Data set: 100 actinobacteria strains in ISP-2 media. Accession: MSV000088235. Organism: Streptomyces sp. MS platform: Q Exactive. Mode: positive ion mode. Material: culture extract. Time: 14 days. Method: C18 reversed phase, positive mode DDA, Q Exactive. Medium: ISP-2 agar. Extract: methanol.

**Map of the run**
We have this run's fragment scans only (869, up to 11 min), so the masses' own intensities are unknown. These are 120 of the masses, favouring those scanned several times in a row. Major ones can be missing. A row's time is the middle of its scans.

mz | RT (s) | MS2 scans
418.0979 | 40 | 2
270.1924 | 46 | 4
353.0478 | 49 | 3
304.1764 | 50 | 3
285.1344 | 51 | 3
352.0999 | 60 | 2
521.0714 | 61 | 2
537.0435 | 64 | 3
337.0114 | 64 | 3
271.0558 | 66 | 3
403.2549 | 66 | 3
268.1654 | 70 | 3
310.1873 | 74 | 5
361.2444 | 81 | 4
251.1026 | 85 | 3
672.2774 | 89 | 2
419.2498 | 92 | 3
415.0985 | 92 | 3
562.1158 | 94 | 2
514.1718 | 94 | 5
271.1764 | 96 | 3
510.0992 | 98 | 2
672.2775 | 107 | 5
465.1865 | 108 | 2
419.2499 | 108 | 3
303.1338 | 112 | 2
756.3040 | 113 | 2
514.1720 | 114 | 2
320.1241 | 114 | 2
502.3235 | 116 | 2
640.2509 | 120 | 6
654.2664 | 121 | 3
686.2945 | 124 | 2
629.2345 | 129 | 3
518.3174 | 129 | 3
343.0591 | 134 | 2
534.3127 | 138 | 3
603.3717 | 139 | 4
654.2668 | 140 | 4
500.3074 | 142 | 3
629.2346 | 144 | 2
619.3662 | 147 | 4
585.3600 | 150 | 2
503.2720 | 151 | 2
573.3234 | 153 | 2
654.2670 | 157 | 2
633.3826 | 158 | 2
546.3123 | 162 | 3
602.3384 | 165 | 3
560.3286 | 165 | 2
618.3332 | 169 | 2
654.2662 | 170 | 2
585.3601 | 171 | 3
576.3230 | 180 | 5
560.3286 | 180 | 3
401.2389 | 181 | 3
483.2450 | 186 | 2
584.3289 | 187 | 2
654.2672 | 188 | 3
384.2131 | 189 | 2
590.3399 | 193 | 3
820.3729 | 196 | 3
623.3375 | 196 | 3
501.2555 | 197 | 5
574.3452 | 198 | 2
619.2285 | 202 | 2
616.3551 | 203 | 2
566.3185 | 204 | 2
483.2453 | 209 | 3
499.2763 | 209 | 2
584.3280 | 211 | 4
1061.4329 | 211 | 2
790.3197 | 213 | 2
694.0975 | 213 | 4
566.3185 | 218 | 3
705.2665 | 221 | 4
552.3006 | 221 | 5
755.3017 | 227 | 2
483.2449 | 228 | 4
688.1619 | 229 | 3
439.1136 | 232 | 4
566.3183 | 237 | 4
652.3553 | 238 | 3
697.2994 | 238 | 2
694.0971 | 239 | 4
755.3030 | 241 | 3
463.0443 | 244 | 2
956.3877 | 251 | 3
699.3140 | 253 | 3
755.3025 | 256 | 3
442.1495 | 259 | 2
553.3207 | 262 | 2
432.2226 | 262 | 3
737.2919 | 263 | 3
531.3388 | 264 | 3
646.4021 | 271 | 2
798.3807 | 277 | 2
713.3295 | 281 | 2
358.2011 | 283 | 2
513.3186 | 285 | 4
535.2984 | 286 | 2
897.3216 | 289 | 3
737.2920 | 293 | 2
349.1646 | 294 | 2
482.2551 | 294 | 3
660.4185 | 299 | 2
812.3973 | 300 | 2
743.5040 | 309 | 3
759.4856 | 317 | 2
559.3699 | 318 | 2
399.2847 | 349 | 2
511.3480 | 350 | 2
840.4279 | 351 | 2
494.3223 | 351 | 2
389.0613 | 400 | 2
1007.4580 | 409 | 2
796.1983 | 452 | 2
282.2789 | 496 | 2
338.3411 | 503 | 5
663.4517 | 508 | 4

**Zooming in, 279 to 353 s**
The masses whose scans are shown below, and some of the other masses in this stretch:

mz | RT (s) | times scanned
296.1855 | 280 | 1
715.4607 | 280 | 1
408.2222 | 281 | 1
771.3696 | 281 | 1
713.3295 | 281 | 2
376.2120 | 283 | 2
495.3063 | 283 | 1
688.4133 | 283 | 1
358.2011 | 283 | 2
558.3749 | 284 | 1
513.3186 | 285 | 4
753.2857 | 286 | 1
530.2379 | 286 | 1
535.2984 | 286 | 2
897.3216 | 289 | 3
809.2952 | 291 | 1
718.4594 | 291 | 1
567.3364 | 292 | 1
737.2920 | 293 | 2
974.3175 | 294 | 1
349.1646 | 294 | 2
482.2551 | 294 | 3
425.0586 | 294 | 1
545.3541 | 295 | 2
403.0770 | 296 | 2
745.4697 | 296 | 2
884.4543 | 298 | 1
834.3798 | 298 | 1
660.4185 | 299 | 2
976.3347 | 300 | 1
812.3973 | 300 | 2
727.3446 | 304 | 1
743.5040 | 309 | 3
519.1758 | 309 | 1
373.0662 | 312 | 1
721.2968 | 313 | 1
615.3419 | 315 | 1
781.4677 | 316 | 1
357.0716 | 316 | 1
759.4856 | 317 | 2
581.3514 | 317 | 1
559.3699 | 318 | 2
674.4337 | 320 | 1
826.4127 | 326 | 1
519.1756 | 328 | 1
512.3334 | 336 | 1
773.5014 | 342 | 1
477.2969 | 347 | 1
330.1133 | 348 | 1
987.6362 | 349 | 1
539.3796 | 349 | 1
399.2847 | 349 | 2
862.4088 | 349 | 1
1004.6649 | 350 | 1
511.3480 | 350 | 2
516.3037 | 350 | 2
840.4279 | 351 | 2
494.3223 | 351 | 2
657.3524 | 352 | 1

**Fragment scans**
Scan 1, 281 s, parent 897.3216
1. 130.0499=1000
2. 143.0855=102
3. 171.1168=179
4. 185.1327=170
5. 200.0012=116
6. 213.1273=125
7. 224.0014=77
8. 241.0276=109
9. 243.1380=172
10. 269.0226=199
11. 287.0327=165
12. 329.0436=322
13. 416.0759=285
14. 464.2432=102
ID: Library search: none. Formula: undetermined. Small ions: 171.1168 C13H15+, 143.0855 C11H11+, 130.0499 C5H8NO3+.

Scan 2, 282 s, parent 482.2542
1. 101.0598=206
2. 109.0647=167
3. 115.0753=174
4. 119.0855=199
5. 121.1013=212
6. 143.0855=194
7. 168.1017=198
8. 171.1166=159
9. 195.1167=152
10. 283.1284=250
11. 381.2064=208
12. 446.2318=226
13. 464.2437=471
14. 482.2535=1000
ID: Best ion formula, uncertain: C28H36NO6+. Confidence 0.82.
Fragment ions: 482.2535: C28H36NO6+ (precursor) | 464.2437: C28H34NO5+ (H2O lost) | 446.2318: C28H32NO4+ (2 H2O lost) | 381.2064: C24H29O4+ | 195.1167: C15H15+ | 171.1166: C13H15+ | 168.1017: C9H14NO2+ | 143.0855: C11H11+ | 121.1013: C9H13+ | 119.0855: C9H11+ | 115.0753: C6H11O2+ | 109.0647: C7H9O+ | 101.0598: C5H9O2+

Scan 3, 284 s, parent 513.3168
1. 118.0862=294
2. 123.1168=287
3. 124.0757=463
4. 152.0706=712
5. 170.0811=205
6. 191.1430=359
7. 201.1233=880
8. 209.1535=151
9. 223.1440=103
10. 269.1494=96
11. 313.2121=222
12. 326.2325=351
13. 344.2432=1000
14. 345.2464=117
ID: Best ion formula, uncertain: C26H45N2O8+. This ion alone may not settle the call. Confidence 0.81.
Fragment ions: 344.2432: C18H34NO5+ | 326.2325: C18H32NO4+ | 313.2121: C16H29N2O4+ | 269.1494: C13H21N2O4+ | 223.1440: C12H19N2O2+ | 209.1535: C13H21O2+ | 191.1430: C13H19O+ | 170.0811: C8H12NO3+ | 152.0706: C8H10NO2+ | 124.0757: C7H10NO+ | 123.1168: C9H15+ | 118.0862: C5H12NO2+

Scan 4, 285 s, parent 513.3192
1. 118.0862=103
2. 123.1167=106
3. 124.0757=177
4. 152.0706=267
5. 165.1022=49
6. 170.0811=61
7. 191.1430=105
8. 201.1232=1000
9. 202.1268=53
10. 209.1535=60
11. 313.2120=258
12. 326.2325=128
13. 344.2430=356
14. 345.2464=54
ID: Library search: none. Candidate ion formulas, none certain: C26H45N2O8+, score 0.08. Small ions: 123.1167 C9H15+, 118.0862 C5H12NO2+.

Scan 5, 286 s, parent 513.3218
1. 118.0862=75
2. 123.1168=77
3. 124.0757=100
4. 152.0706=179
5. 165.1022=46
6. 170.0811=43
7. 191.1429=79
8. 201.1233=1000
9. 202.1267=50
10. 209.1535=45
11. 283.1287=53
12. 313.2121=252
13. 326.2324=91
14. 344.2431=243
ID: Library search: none. Formula: undetermined. Small ions: 123.1168 C9H15+, 118.0862 C5H12NO2+.

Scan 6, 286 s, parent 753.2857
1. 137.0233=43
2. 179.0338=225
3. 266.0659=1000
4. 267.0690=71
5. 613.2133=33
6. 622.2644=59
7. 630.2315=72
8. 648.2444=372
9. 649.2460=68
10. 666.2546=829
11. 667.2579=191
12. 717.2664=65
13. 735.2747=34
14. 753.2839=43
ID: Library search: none. Candidate ion formulas, none certain: C38H45N2O14+, score 0.57. The first would be C38H44N2O14 as [M+H]+. If C38H45N2O14+: assigned ions: 717.2664 C38H41N2O12+, 666.2546 C35H40NO12+, 648.2444 C35H38NO11+, 630.2315 C35H36NO10+, 622.2644 C34H40NO10+, 266.0659 C12H12NO6+, 179.0338 C9H7O4+, 137.0233 C7H5O3+.

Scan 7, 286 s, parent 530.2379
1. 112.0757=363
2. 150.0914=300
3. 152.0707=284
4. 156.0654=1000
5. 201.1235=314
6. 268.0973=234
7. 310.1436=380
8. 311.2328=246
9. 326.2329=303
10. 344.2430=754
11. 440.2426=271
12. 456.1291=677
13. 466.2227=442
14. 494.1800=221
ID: Best ion formula, uncertain: C28H36NO9+. Confidence 0.60.
Fragment ions: 466.2227: C27H32NO6+ (CH2O2 + H2O lost) | 440.2426: C26H34NO5+ (C2H2O4 lost) | 310.1436: C19H20NO3+ | 268.0973: C16H14NO3+ | 156.0654: C7H10NO3+ | 152.0707: C8H10NO2+ | 150.0914: C9H12NO+ | 112.0757: C6H10NO+

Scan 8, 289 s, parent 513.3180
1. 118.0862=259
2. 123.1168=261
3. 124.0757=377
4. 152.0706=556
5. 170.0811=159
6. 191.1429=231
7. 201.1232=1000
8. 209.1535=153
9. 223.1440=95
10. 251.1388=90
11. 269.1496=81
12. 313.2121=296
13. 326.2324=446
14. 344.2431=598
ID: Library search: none. Candidate ion formulas, none certain: C26H45N2O8+, score 0.64. The first would be C26H44N2O8 as [M+H]+. If C26H45N2O8+: assigned ions: 344.2431 C18H34NO5+, 326.2324 C18H32NO4+, 313.2121 C16H29N2O4+, 269.1496 C13H21N2O4+, 251.1388 C13H19N2O3+, 223.1440 C12H19N2O2+, 209.1535 C13H21O2+, 191.1429 C13H19O+, 170.0811 C8H12NO3+, 152.0706 C8H10NO2+, 124.0757 C7H10NO+, 123.1168 C9H15+, 118.0862 C5H12NO2+.

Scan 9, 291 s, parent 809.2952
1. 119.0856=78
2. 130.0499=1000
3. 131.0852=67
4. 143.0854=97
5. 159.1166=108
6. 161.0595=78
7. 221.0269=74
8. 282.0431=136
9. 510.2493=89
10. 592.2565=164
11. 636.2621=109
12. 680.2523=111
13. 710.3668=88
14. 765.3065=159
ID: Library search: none. Formula: undetermined. Losses from the precursor: CO2 to 765.3065, C5H7NO3 to 680.2523. Small ions: 159.1166 C12H15+, 143.0854 C11H11+, 131.0852 C10H11+, 130.0499 C5H8NO3+, 119.0856 C9H11+.

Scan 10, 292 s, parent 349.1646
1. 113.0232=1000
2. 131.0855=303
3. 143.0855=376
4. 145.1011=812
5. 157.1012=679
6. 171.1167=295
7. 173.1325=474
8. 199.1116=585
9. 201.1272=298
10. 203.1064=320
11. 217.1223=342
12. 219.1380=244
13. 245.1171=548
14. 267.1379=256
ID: C19H25O6+; most likely C19H24O6 as [M+H]+. No structure assigned. Confidence 0.85.
Fragment ions: 267.1379: C18H19O2+ | 245.1171: C15H17O3+ | 219.1380: C14H19O2+ | 217.1223: C14H17O2+ | 203.1064: C13H15O2+ | 199.1116: C14H15O+ | 173.1325: C13H17+ | 171.1167: C13H15+ | 157.1012: C12H13+ | 145.1011: C11H13+ | 143.0855: C11H11+ | 131.0855: C10H11+ | 113.0232: C5H5O3+

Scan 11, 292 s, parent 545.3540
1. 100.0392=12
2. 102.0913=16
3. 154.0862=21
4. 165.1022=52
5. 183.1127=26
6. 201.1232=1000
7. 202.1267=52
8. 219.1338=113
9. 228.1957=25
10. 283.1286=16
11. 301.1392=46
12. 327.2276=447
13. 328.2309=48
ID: Tentatively CC(C)CCCCC(=O)N(O)CCCCCNC(=O)CCC(=O)N(O)CCCCCNC(=O)CCC(=O)O or a related isomer (C26H48N4O8, [M+H]+). Confidence 0.68.
Fragment ions: 327.2276: C17H31N2O4+ | 301.1392: C13H21N2O6+ | 219.1338: C9H19N2O4+ | 165.1022: C9H13N2O+
Structure candidates for C26H48N4O8 [M+H]+, most likely first: CC(C)CCCCC(=O)N(O)CCCCCNC(=O)CCC(=O)N(O)CCCCCNC(=O)CCC(=O)O 0.11 | something else 0.89

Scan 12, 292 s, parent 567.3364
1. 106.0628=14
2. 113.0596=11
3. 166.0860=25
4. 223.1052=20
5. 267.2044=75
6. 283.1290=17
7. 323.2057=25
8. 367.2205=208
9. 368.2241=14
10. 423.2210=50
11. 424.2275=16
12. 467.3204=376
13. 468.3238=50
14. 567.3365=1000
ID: Comes out with scan 11, and together they fit one molecule, C26H48N4O8, as [M+H]+ there and [M+Na]+ here. Tentatively CC(C)CCCCC(=O)N(O)CCCCCNC(=O)CCC(=O)N(O)CCCCCNC(=O)CCC(=O)O or a related isomer (C26H48N4O8, [M+Na]+). Confidence 0.63. Likely class: Fatty Acyls. This ion alone may not settle the call.
Fragment ions: 567.3365: C26H48N4NaO8+ (precursor) | 423.2210: C18H32N4NaO6+ | 267.2044: C13H28N2NaO2+ | 223.1052: C9H16N2NaO3+ | 166.0860: C9H12NO2+

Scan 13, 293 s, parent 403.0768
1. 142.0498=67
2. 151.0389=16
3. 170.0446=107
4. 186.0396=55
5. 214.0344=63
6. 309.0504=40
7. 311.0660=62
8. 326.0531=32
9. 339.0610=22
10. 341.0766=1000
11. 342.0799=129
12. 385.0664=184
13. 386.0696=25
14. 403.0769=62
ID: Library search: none. Candidate ion formulas, none certain: C18H15N2O9+, score 0.84. If C18H15N2O9+: peaks explained: 385.0664 C18H13N2O8+, 341.0766 C17H13N2O6+, 311.0660 C16H11N2O5+, 214.0344 C8H8NO6+, 186.0396 C7H8NO5+, 170.0446 C7H8NO4+, 142.0498 C6H8NO3+. Losses from the precursor: H2O to 385.0664.

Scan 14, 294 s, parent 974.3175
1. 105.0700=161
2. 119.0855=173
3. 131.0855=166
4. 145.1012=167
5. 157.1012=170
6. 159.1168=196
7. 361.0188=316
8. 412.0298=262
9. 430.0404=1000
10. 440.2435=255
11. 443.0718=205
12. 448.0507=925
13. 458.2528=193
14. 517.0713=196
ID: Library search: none. Formula: undetermined. Small ions: 159.1168 C12H15+, 157.1012 C12H13+, 145.1012 C11H13+, 131.0855 C10H11+, 119.0855 C9H11+, 105.0700 C8H9+.

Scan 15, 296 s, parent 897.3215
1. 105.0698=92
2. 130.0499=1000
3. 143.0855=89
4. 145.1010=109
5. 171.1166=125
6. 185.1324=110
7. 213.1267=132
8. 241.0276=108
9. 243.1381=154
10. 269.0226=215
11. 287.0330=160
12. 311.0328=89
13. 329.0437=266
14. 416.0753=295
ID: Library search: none. Formula: undetermined. Small ions: 171.1166 C13H15+, 145.1010 C11H13+, 143.0855 C11H11+, 130.0499 C5H8NO3+, 105.0698 C8H9+.

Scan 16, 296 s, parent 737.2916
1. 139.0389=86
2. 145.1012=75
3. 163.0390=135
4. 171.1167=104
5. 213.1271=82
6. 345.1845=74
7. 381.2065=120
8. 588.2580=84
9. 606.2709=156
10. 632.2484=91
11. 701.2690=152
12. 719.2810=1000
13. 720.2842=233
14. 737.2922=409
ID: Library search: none. Candidate ion formulas, none certain: C36H44F3N2O11+, score 0.56; C38H45N2O13+, score 0.38. The first would be C36H43F3N2O11 as [M+H]+. If C36H44F3N2O11+: assigned product ions: 719.2810 C36H42F3N2O10+, 701.2690 C36H40F3N2O9+, 213.1271 C15H17O+, 171.1167 C13H15+, 163.0390 C9H7O3+, 145.1012 C11H13+, 139.0389 C7H7O3+. Losses from the precursor: H2O to 719.2810, 2 H2O to 701.2690.

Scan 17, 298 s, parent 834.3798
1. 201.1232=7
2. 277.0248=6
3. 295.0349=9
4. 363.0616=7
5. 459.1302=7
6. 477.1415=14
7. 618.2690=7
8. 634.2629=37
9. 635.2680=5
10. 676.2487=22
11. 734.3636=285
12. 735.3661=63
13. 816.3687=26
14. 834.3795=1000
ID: Best ion formula, uncertain: C43H53N7NaO9+. Confidence 0.70.
Fragment ions: 834.3795: C43H53N7NaO9+ (precursor) | 816.3687: C43H51N7NaO8+ (H2O lost)

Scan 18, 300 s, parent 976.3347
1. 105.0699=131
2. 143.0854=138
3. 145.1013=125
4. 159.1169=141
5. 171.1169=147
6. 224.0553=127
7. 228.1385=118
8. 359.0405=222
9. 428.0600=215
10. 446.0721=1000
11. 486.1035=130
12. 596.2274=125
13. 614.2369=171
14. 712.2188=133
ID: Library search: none. Formula: undetermined. Small ions: 171.1169 C13H15+, 159.1169 C12H15+, 145.1013 C11H13+, 143.0854 C11H11+, 105.0699 C8H9+.

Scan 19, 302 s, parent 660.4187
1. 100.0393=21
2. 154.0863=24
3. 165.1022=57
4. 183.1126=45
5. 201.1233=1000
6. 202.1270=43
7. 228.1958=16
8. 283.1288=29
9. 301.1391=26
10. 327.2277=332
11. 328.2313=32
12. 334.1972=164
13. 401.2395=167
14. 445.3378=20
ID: C31H58N5O10+; most likely C31H57N5O10 as [M+H]+. No structure assigned. Confidence 0.99.
Fragment ions: 334.1972: C14H28N3O6+ | 327.2277: C17H31N2O4+ | 183.1126: C9H15N2O2+ | 165.1022: C9H13N2O+
Structure candidates for C31H57N5O10 [M+H]+, most likely first: CC(C)CCCCC(=O)N(O)CCCCCNC(=O)CCC(=O)N(O)CCCCCNC(=O)CCC(=O)N(O)CCCCC(=O)O (in silico) 0.09 | CCCCCCCC(=O)N(O)CCCCCNC(=O)CCC(=O)N(O)CCCCCNC(=O)CCC(=O)N(O)CCCCC(=O)O (in silico) 0.03 | something else 0.88

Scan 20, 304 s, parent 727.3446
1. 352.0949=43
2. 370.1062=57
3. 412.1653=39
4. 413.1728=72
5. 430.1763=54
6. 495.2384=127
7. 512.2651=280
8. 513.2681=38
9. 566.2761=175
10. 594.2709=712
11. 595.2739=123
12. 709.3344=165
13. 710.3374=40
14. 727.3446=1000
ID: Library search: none. Candidate ion formulas, none certain: C38H51N2O12+, score 0.43. Losses from the precursor: H2O to 709.3344.

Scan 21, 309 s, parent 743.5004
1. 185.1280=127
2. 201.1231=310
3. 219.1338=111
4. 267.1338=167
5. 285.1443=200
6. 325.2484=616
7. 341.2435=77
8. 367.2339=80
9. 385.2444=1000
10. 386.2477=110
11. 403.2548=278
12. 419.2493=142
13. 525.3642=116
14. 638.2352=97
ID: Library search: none. Formula: undetermined.

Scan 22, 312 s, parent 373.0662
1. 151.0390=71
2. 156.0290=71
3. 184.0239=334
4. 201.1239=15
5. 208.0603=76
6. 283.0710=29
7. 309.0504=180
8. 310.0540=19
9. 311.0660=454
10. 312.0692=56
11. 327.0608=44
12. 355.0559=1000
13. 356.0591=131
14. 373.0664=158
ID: Best ion formula, uncertain: C17H13N2O8+. Confidence 0.63.
Fragment ions: 373.0664: C17H13N2O8+ (precursor) | 355.0559: C17H11N2O7+ (H2O lost) | 327.0608: C16H11N2O6+ (CH2O2 lost) | 311.0660: C16H11N2O5+ (CH2O3 lost) | 309.0504: C16H9N2O5+ (CH2O2 + H2O lost) | 184.0239: C7H6NO5+ | 156.0290: C6H6NO4+ | 151.0390: C8H7O3+

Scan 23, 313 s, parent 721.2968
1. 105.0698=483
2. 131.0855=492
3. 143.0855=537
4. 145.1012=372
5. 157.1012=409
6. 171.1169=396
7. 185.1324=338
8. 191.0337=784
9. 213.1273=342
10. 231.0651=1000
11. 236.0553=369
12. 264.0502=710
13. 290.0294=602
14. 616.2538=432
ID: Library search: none. Candidate ion formulas, none certain: C39H49N2O7S2+, score 0.34. Small ions: 171.1169 C13H15+, 157.1012 C12H13+, 145.1012 C11H13+, 143.0855 C11H11+, 131.0855 C10H11+, 105.0698 C8H9+.

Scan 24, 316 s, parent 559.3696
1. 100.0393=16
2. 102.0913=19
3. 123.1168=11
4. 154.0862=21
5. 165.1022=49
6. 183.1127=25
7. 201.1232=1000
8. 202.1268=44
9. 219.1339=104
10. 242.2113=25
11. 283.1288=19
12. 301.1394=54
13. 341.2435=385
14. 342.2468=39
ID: Best ion formula, uncertain: C27H51N4O8+. This scan alone may not settle the call. Confidence 0.86.
Fragment ions: 341.2435: C18H33N2O4+ | 301.1394: C13H21N2O6+ | 219.1339: C9H19N2O4+ | 165.1022: C9H13N2O+

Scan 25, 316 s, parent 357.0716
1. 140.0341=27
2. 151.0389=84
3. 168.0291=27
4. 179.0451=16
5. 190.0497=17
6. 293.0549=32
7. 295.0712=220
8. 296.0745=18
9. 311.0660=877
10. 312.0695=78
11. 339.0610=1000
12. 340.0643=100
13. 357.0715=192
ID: C17H13N2O7+; most likely C17H12N2O7 as [M+H]+. No structure assigned. Confidence 0.84.
Fragment ions: 357.0715: C17H13N2O7+ (precursor) | 339.0610: C17H11N2O6+ (H2O lost) | 311.0660: C16H11N2O5+ (CH2O2 lost) | 295.0712: C16H11N2O4+ (CH2O3 lost) | 151.0389: C8H7O3+

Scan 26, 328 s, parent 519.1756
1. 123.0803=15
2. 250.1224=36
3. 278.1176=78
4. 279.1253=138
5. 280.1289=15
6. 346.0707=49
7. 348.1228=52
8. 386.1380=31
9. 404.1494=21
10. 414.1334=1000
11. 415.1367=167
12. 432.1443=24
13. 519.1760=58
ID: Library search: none. Candidate ion formulas, none certain: C20H31N4O10S+, score 0.15; C28H27N2O8+, score 0.12.

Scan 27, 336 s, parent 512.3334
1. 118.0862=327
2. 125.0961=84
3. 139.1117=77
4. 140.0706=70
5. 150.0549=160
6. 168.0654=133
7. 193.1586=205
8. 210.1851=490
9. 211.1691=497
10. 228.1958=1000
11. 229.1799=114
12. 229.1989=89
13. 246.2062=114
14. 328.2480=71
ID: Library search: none. Candidate ion formulas, none certain: C24H51NO8P+, score 0.32; C26H46N3O7+, score 0.26. Small ions: 118.0862 C5H12NO2+.

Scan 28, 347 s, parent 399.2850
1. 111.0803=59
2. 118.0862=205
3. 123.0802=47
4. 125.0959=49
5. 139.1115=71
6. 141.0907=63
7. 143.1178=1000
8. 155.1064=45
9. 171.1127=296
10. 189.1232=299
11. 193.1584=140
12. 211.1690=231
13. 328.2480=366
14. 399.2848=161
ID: Best ion formula, uncertain: C21H39N2O5+. Confidence 0.73.
Fragment ions: 399.2848: C21H39N2O5+ (precursor) | 328.2480: C18H34NO4+ (C3H5NO lost) | 211.1690: C13H23O2+ | 193.1584: C13H21O+ | 189.1232: C8H17N2O3+ | 171.1127: C8H15N2O2+ | 155.1064: C9H15O2+ | 143.1178: C7H15N2O+ | 141.0907: C8H13O2+ | 139.1115: C9H15O+ | 125.0959: C8H13O+ | 123.0802: C8H11O+ | 118.0862: C5H12NO2+ | 111.0803: C7H11O+

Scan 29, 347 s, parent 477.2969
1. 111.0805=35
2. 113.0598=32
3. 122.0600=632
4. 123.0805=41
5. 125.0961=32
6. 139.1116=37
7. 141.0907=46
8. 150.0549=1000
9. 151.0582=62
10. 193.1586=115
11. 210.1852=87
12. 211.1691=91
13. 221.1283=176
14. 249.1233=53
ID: Best ion formula, uncertain: C26H41N2O6+. This ion alone may not settle the call. Confidence 0.88.
Fragment ions: 249.1233: C13H17N2O3+ | 221.1283: C12H17N2O2+ | 211.1691: C13H23O2+ | 210.1852: C13H24NO+ | 193.1586: C13H21O+ | 150.0549: C8H8NO2+ | 141.0907: C8H13O2+ | 123.0805: C8H11O+ | 122.0600: C7H8NO+

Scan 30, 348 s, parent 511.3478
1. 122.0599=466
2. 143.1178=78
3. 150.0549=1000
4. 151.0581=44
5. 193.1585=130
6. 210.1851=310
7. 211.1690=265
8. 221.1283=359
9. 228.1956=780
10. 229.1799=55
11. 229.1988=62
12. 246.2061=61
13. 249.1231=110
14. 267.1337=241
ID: Tentatively Vinylamycin, C=C1C=CC(=O)NC(C)C(=O)NC(C(C)C)C(=O)OC(C(C)CCCCCC)C(CCO)C(=O)N1 or a related isomer (C26H43N3O6, [M+NH4]+). Confidence 0.50. Likely class: Peptidomimetics.
Fragment ions: 267.1337: C13H19N2O4+ | 249.1231: C13H17N2O3+ | 246.2061: C13H28NO3+ | 229.1799: C13H25O3+ | 228.1956: C13H26NO2+ | 221.1283: C12H17N2O2+ | 211.1690: C13H23O2+ | 210.1851: C13H24NO+ | 193.1585: C13H21O+ | 150.0549: C8H8NO2+ | 143.1178: C7H15N2O+ | 122.0599: C7H8NO+
Structure candidates for C26H43N3O6 [M+NH4]+, most likely first: Vinylamycin, C=C1C=CC(=O)NC(C)C(=O)NC(C(C)C)C(=O)OC(C(C)CCCCCC)C(CCO)C(=O)N1 0.29 | something else 0.71

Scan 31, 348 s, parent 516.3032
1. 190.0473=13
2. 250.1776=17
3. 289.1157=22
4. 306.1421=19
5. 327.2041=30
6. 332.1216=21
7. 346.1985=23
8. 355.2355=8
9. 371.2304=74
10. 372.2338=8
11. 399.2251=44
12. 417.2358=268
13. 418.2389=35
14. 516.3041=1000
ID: Appears at about the same time as scan 30, and the two masses fit one molecule, C26H43N3O6, as [M+NH4]+ there and [M+Na]+ here. So this ion is probably C26H43N3NaO6+.
Fragment ions: 516.3041: C26H43N3NaO6+ (precursor) | 417.2358: C21H34N2NaO5+ (C5H9NO lost) | 399.2251: C21H32N2NaO4+ | 371.2304: C20H32N2NaO3+ | 332.1216: C14H19N3NaO5+ | 327.2041: C18H28N2NaO2+ | 306.1421: C13H21N3NaO4+ | 289.1157: C13H18N2NaO4+ | 250.1776: C13H25NNaO2+ | 190.0473: C8H9NNaO3+
Structure candidates for C26H43N3O6 [M+Na]+, most likely first: Vinylamycin, C=C1C=CC(=O)NC(C)C(=O)NC(C(C)C)C(=O)OC(C(C)CCCCCC)C(CCO)C(=O)N1 0.12 | something else 0.88

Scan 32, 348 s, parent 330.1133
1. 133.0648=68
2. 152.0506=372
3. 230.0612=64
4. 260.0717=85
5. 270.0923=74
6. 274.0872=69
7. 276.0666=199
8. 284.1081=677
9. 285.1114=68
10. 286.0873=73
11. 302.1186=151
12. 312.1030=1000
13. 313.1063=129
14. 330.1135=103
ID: C18H17FNO4+; most likely C18H16FNO4 as [M+H]+. No structure assigned. Confidence 0.71.
Fragment ions: 330.1135: C18H17FNO4+ (precursor) | 312.1030: C18H15FNO3+ (H2O lost) | 302.1186: C17H17FNO3+ (CO lost) | 286.0873: C16H13FNO3+ (C2H4O lost) | 284.1081: C17H15FNO2+ (CH2O2 lost) | 276.0666: C14H11FNO4+ (C4H6 lost) | 270.0923: C16H13FNO2+ (C2H4O2 lost) | 152.0506: C8H7FNO+ | 133.0648: C9H9O+
Structure candidates for C18H16FNO4 [M+H]+, most likely first: COc1cc2c(=O)c3cc(F)cc(CC(=O)O)c3[nH]c2c(C)c1C 0.14 | COc1cc2c(=O)c3c(F)ccc(CC(=O)O)c3[nH]c2c(C)c1C 0.04 | something else 0.82

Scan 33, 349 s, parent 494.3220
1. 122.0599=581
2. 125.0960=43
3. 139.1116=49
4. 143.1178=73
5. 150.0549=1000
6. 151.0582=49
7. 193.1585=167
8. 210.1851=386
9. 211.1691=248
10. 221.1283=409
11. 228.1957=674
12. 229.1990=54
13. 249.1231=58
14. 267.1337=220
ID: Elutes with scan 30, and the two masses fit one molecule, C26H43N3O6, as [M+NH4]+ there and [M+H]+ here. Tentatively Vinylamycin, C=C1C=CC(=O)NC(C)C(=O)NC(C(C)C)C(=O)OC(C(C)CCCCCC)C(CCO)C(=O)N1 or a related isomer (C26H43N3O6, [M+H]+). Confidence 0.51. Likely class: Peptidomimetics.
Fragment ions: 267.1337: C13H19N2O4+ | 249.1231: C13H17N2O3+ | 228.1957: C13H26NO2+ | 221.1283: C12H17N2O2+ | 211.1691: C13H23O2+ | 210.1851: C13H24NO+ | 193.1585: C13H21O+ | 150.0549: C8H8NO2+ | 143.1178: C7H15N2O+ | 139.1116: C9H15O+ | 125.0960: C8H13O+ | 122.0599: C7H8NO+
Structure candidates for C26H43N3O6 [M+H]+, most likely first: Vinylamycin, C=C1C=CC(=O)NC(C)C(=O)NC(C(C)C)C(=O)OC(C(C)CCCCCC)C(CCO)C(=O)N1 0.22 | something else 0.78

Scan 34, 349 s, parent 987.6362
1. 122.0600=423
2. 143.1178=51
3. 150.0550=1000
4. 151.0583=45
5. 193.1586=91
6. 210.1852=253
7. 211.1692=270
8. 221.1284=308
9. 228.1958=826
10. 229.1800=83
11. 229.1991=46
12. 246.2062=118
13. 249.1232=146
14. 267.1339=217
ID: Appears at about the same time as scan 30, and together they fit one molecule, C26H43N3O6, as [M+NH4]+ there and [2M+H]+ here. The ion is then C52H87N6O12+.
Fragment ions: 249.1232: C13H17N2O3+ | 246.2062: C13H28NO3+ | 229.1800: C13H25O3+ | 228.1958: C13H26NO2+ | 221.1284: C12H17N2O2+ | 211.1692: C13H23O2+ | 210.1852: C13H24NO+ | 193.1586: C13H21O+ | 150.0550: C8H8NO2+ | 143.1178: C7H15N2O+ | 122.0600: C7H8NO+

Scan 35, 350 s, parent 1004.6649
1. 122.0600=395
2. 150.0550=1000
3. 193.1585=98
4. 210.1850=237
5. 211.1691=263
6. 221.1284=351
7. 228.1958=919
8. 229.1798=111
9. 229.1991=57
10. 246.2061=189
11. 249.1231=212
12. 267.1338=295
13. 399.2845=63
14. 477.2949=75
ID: Appears at about the same time as scan 30, and together they fit one molecule, C26H43N3O6, as [M+NH4]+ there and [2M+NH4]+ here. So this ion is probably C52H90N7O12+.
Fragment ions: 267.1338: C13H19N2O4+ | 249.1231: C13H17N2O3+ | 246.2061: C13H28NO3+ | 229.1798: C13H25O3+ | 228.1958: C13H26NO2+ | 221.1284: C12H17N2O2+ | 211.1691: C13H23O2+ | 210.1850: C13H24NO+ | 193.1585: C13H21O+ | 150.0550: C8H8NO2+ | 122.0600: C7H8NO+

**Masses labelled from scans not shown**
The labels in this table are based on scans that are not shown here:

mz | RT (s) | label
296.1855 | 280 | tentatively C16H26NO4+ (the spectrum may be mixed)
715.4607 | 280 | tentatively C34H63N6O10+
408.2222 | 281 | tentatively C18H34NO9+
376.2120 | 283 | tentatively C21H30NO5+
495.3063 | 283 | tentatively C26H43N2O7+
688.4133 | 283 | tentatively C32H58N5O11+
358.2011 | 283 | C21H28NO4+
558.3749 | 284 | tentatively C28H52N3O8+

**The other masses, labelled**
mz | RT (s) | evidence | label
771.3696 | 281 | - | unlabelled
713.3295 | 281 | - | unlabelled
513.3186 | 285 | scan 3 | tentatively C26H45N2O8+
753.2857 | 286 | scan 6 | unlabelled
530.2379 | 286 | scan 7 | tentatively C28H36NO9+
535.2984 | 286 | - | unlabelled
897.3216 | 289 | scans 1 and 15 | unlabelled
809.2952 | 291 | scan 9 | unlabelled
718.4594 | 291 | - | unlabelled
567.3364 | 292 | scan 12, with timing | probably [M+Na]+ of the molecule that gives 545.3541 (C26H48N4O8)
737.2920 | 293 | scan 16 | unlabelled
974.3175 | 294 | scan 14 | unlabelled
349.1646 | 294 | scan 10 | probably C19H24O6 [M+H]+
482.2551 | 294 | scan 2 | tentatively C28H36NO6+
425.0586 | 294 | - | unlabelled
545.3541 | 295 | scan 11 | tentatively CC(C)CCCCC(=O)N(O)CCCCCNC(=O)CCC(=O)N(O)CCCCCNC(=O)CCC(=O)O or an isomer, C26H48N4O8 [M+H]+
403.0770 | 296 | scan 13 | unlabelled
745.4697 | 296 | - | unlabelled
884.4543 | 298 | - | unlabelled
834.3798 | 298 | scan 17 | tentatively C43H53N7NaO9+
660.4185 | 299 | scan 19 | probably C31H57N5O10 [M+H]+
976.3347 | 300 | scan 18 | unlabelled
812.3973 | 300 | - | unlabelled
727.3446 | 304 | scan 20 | unlabelled
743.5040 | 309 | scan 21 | unlabelled
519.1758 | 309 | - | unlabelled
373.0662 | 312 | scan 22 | tentatively C17H13N2O8+
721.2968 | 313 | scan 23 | unlabelled
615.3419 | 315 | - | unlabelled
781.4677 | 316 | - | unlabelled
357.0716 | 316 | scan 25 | probably C17H12N2O7 [M+H]+
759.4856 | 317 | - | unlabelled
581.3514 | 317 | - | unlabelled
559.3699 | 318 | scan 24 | tentatively C27H51N4O8+
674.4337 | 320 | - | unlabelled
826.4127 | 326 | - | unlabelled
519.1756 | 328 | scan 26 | unlabelled
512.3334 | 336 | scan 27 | unlabelled
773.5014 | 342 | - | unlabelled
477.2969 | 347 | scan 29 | tentatively C26H41N2O6+
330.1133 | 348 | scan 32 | probably C18H16FNO4 [M+H]+
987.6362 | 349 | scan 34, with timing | probably [2M+H]+ of the molecule that gives 494.3223 (tentatively Vinylamycin or an isomer)
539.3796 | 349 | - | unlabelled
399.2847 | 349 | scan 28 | tentatively C21H39N2O5+
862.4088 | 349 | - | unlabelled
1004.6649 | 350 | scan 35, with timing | probably [2M+NH4]+ of the molecule that gives 494.3223 (tentatively Vinylamycin or an isomer)
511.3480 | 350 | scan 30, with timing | probably [M+NH4]+ of the molecule that gives 494.3223 (tentatively Vinylamycin or an isomer)
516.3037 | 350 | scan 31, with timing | probably [M+Na]+ of the molecule that gives 494.3223 (tentatively Vinylamycin or an isomer)
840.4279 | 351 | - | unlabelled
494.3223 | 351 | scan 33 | tentatively Vinylamycin or an isomer, C26H43N3O6 [M+H]+
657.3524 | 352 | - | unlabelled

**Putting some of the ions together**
- At 295 s, 2 masses probably come from one molecule, tentatively CC(C)CCCCC(=O)N(O)CCCCCNC(=O)CCC(=O)N(O)CCCCCNC(=O)CCC(=O)O or an isomer (C26H48N4O8): 545.3541 [M+H]+ and 567.3364 [M+Na]+.
- At 351 s, 5 masses probably come from one molecule, tentatively Vinylamycin or an isomer (C26H43N3O6): 494.3223 [M+H]+, 516.3037 [M+Na]+, 511.3480 [M+NH4]+, 987.6362 [2M+H]+ and 1004.6649 [2M+NH4]+.